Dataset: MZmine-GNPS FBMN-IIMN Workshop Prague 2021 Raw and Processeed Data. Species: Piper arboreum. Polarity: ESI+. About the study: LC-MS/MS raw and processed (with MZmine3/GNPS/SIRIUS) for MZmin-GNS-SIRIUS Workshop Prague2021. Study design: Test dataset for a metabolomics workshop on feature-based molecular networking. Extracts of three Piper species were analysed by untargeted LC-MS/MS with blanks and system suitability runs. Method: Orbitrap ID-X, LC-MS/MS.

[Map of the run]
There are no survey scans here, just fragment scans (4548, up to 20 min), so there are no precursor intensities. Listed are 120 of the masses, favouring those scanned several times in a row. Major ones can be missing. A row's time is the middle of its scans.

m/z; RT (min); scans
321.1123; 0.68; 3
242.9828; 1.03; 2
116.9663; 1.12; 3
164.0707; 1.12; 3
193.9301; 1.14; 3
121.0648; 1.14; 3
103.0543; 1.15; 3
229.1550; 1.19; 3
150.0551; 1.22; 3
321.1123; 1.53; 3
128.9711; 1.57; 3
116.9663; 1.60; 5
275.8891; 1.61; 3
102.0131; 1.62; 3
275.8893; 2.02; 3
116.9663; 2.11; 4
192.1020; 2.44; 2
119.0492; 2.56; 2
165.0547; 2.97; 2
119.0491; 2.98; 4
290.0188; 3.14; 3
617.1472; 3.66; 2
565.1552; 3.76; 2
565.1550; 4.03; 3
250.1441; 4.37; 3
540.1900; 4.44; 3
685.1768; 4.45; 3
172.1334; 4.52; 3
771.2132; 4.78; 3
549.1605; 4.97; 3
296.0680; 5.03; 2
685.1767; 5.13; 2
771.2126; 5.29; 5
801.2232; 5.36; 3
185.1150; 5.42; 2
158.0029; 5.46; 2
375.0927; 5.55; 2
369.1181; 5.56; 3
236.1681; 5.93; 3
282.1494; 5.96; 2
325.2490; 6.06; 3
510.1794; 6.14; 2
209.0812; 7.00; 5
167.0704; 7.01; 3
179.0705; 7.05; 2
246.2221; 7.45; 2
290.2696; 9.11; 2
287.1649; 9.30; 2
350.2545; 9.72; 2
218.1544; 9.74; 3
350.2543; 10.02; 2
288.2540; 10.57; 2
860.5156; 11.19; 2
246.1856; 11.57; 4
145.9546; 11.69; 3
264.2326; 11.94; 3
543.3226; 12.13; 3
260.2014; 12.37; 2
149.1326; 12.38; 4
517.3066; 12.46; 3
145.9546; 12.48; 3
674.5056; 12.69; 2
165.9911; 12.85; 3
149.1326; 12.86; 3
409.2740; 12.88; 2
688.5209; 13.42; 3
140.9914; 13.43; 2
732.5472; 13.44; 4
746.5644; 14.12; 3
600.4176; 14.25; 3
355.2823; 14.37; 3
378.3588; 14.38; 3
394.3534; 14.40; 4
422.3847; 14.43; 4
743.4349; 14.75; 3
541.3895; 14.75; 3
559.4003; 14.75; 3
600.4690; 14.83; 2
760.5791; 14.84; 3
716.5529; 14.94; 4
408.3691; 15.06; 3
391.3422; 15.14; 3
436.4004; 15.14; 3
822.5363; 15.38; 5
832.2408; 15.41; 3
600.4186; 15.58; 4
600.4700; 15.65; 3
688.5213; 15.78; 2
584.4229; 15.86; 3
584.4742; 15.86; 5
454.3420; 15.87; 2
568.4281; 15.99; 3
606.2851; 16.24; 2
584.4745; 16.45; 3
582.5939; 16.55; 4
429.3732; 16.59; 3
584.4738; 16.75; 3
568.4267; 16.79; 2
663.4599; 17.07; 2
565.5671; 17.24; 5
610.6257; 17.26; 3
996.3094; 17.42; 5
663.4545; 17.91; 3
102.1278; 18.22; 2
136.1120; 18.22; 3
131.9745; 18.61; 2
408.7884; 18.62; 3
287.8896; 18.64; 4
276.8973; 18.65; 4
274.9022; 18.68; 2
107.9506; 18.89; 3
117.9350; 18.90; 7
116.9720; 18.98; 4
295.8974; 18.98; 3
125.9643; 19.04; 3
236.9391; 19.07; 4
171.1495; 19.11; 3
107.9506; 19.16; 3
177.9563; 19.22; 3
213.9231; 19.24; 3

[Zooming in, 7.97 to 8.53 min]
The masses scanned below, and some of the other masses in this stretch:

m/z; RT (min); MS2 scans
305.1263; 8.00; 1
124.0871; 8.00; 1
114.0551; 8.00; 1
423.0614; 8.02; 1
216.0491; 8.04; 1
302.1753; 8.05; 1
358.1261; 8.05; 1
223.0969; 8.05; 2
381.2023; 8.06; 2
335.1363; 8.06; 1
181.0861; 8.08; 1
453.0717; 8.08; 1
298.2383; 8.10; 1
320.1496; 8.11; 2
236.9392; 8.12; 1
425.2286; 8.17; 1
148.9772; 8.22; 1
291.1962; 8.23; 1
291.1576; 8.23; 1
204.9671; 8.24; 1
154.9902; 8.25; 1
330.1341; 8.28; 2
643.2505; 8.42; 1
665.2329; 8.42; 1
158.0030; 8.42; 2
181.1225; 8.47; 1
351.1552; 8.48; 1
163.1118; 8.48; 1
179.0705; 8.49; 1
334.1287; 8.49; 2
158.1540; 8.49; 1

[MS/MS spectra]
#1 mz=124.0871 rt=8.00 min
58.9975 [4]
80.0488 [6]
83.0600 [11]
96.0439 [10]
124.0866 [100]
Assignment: Composition C6H10N3+; not identified further.
Fragment ions: 80.0488: C5H6N+; 83.0600: C4H7N2+; 124.0866: precursor

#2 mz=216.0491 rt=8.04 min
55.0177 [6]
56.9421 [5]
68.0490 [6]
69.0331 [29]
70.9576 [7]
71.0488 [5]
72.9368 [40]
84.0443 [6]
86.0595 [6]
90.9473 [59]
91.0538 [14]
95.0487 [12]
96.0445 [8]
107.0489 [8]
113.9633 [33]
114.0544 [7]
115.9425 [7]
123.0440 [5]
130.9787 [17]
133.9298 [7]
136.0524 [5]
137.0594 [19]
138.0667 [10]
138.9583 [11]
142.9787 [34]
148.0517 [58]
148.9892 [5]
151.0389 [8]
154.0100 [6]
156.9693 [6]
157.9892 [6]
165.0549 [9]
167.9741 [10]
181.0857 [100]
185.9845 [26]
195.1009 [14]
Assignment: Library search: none. No confident formula. Fragments with one fitting formula: 114.0544 C5H8NO2+, 96.0445 C5H6NO+, 91.0538 C7H7+, 86.0595 C4H8NO+, 84.0443 C4H6NO+, 69.0331 C4H5O+, 68.0490 C4H6N+, 55.0177 C3H3O+.

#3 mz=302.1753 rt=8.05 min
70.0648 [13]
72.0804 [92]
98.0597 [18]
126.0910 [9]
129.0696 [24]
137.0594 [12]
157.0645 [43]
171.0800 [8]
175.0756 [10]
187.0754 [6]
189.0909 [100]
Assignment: Composition C18H24NO3+; not identified further.
Fragment ions: 70.0648: C4H8N+; 72.0804: C4H10N+; 98.0597: C5H8NO+; 126.0910: C7H12NO+; 129.0696: C10H9+; 137.0594: C8H9O2+; 157.0645: C11H9O+; 171.0800: C12H11O+; 175.0756: C11H11O2+; 187.0754: C12H11O2+; 189.0909: C12H13O2+

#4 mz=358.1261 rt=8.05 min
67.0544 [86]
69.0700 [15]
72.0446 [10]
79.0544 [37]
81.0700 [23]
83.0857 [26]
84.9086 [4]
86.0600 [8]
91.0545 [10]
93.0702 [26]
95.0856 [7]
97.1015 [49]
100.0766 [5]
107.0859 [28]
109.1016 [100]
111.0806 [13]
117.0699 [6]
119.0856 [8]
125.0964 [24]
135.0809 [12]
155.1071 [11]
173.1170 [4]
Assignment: Best ion formula, uncertain: C17H21NNaO6+. Another ion of the same compound would help confirm this.
Fragment ions: 67.0544: C5H7+; 69.0700: C5H9+; 72.0446: C3H6NO+; 79.0544: C6H7+; 81.0700: C6H9+; 83.0857: C6H11+; 86.0600: C4H8NO+; 91.0545: C7H7+; 93.0702: C7H9+; 95.0856: C7H11+; 97.1015: C7H13+; 107.0859: C8H11+; 109.1016: C8H13+; 111.0806: C7H11O+; 117.0699: C9H9+; 119.0856: C9H11+; 125.0964: C8H13O+; 135.0809: C9H11O+; 155.1071: C9H15O2+; 173.1170: C9H17O3+

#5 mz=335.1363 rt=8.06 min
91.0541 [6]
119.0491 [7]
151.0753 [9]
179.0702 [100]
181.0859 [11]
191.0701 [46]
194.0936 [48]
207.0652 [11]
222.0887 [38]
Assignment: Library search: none. Ranked ion formulas (unconfirmed): C15H19N4O5+ 0.10. Fragments with one fitting formula: 151.0753 C9H11O2+, 91.0541 C7H7+.

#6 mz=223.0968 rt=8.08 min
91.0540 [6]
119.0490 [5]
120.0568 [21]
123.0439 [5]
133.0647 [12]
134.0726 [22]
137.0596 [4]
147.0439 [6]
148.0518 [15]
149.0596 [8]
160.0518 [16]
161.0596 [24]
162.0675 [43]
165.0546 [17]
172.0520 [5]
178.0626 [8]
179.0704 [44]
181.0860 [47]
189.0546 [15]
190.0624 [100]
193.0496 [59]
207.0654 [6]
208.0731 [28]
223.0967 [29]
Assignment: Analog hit: 6,7,8-trimethoxychromen-2-one | COc1cc2ccc(=O)oc2c(OC)c1OC | [M+H]+ | delta -13.9793 | +H2 -O. (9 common, 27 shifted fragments) That gives C12H14O4 ([M+H]+). Most simply a carbonyl reduced to CH2, position undetermined. The link is tentative.
Fragment ions: 91.0540: C7H7+; 119.0490: C8H7O+; 120.0568: C8H8O+•; 123.0439: C7H7O2+; 133.0647: C9H9O+; 134.0726: C9H10O+•; 137.0596: C8H9O2+; 147.0439: C9H7O2+; 148.0518: C9H8O2+•; 149.0596: C9H9O2+; 160.0518: C10H8O2+•; 161.0596: C10H9O2+; 162.0675: C10H10O2+•; 165.0546: C9H9O3+; 179.0704: C10H11O3+; 181.0860: C10H13O3+; 189.0546: C11H9O3+; 190.0624: C11H10O3+•; 193.0496: C10H9O4+; 207.0654: C11H11O4+; 208.0731: C11H12O4+•; 223.0967: precursor

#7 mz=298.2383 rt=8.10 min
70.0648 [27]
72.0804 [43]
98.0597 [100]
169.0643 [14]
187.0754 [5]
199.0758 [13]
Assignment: Composition C17H32NO3+; not identified further.
Fragment ions: 70.0648: C4H8N+; 72.0804: C4H10N+; 98.0597: C5H8NO+

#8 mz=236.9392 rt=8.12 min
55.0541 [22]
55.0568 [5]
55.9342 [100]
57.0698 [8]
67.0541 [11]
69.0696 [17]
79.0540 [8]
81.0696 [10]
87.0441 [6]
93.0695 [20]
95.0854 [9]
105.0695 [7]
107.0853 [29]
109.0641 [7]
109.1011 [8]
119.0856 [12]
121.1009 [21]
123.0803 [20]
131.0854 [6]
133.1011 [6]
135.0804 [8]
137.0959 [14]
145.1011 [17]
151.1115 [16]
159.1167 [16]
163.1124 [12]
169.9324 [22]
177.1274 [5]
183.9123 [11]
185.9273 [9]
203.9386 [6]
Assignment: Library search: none. No confident formula.

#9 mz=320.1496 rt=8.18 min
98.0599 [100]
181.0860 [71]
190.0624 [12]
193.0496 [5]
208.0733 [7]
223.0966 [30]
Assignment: C17H22NO5+; most likely C17H21NO5 as [M+H]+. No structure assigned. Likely class: Phenol ethers.
Candidates for C17H21NO5 [M+H]+, with the chance of each: 0.22 Dihydropiplartine, COc1cc(CCC(=O)N2CCC=CC2=O)cc(OC)c1OC; 0.08 COc1cc(CCC(=O)N2C=CC(=O)CC2)cc(OC)c1OC; 0.70 none of these
Fragment ions: 98.0599: C5H8NO+; 181.0860: C10H13O3+; 190.0624: C11H10O3+•; 193.0496: C10H9O4+; 223.0966: C12H15O4+

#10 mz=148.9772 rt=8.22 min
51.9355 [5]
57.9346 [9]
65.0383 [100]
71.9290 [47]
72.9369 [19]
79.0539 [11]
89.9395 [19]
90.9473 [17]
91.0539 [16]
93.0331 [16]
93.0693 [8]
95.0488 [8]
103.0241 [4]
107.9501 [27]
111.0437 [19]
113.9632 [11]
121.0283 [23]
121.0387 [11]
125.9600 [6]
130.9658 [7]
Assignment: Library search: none. No confident formula.

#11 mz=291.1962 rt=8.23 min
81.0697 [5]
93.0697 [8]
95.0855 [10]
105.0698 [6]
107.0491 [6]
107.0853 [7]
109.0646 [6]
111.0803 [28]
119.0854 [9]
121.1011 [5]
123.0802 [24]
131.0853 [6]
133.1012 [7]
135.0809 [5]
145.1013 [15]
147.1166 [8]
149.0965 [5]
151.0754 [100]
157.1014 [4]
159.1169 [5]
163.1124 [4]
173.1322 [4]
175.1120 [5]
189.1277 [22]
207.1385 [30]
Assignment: Composition C18H27O3+; not identified further.
Fragment ions: 81.0697: C6H9+; 93.0697: C7H9+; 95.0855: C7H11+; 105.0698: C8H9+; 107.0491: C7H7O+; 107.0853: C8H11+; 109.0646: C7H9O+; 111.0803: C7H11O+; 119.0854: C9H11+; 121.1011: C9H13+; 123.0802: C8H11O+; 131.0853: C10H11+; 133.1012: C10H13+; 135.0809: C9H11O+; 145.1013: C11H13+; 147.1166: C11H15+; 149.0965: C10H13O+; 151.0754: C9H11O2+; 157.1014: C12H13+; 159.1169: C12H15+; 173.1322: C13H17+; 175.1120: C12H15O+; 189.1277: C13H17O+

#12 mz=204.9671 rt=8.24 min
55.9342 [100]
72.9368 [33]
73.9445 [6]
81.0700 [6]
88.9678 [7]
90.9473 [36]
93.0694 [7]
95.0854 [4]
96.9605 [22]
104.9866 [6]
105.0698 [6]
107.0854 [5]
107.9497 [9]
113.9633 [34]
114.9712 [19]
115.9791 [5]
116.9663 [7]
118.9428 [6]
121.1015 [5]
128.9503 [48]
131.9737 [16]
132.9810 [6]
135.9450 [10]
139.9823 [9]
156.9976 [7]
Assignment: Likely inorganic or metal-containing ion.

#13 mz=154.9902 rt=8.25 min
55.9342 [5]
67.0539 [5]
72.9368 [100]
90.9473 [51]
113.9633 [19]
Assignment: Likely inorganic or metal-containing ion.

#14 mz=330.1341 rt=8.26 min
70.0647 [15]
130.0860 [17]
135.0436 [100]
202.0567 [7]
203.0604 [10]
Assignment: Best ion formula, uncertain: C18H20NO5+.
Candidates, with the chance of each: 0.12 dipiperonylaminoethanol, OCCN(Cc1ccc2c(c1)OCO2)Cc1ccc2c(c1)OCO2 as [M+H]+; 0.03 [4-(3-methoxy-3-oxoprop-1-enyl)phenyl] 4-methoxybenzoate, COC(=O)C=Cc1ccc(OC(=O)c2ccc(OC)cc2)cc1 as [M+NH4]+; 0.85 none of these
Fragment ions: 70.0647: C4H8N+; 130.0860: C6H12NO2+; 135.0436: C8H7O2+

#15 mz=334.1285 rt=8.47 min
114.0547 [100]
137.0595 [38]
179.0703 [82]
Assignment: Composition C17H20NO6+; not identified further.
Fragment ions: 114.0547: C5H8NO2+; 137.0595: C8H9O2+; 179.0703: C10H11O3+

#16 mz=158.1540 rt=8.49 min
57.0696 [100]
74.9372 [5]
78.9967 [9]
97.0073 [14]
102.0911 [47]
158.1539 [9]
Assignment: C9H20NO+; most likely C9H19NO as [M+H]+. No structure assigned.
Fragment ions: 57.0696: C4H9+; 102.0911: C5H12NO+; 158.1539: precursor

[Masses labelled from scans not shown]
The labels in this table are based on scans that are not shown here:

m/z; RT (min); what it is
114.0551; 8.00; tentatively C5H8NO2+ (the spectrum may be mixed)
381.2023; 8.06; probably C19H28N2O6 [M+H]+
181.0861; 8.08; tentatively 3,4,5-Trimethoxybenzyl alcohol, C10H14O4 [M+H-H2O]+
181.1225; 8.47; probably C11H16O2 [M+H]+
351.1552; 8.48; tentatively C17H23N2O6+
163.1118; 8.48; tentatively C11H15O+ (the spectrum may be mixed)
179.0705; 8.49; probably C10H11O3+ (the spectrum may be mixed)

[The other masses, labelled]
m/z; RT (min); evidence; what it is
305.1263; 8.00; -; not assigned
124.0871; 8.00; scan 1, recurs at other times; C6H10N3+ (perhaps background, or a peak's tail)
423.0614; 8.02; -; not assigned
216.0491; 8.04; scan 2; not assigned
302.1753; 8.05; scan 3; C18H24NO3+
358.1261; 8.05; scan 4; tentatively C17H21NNaO6+
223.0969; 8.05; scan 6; probably C12H14O4 [M+H]+
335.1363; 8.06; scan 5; not assigned
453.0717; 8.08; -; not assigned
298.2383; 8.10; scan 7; C17H32NO3+
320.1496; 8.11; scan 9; probably C17H21NO5 [M+H]+
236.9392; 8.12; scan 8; not assigned
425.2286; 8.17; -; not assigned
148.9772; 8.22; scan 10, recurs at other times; not assigned (perhaps background, or a peak's tail)
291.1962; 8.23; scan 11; C18H27O3+
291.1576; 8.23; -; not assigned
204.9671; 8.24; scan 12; probably an inorganic or metal-containing ion
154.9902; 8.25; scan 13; probably an inorganic or metal-containing ion
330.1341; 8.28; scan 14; tentatively C18H20NO5+
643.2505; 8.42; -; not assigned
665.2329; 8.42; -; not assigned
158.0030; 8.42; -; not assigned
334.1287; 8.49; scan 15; C17H20NO6+
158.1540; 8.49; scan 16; probably C9H19NO [M+H]+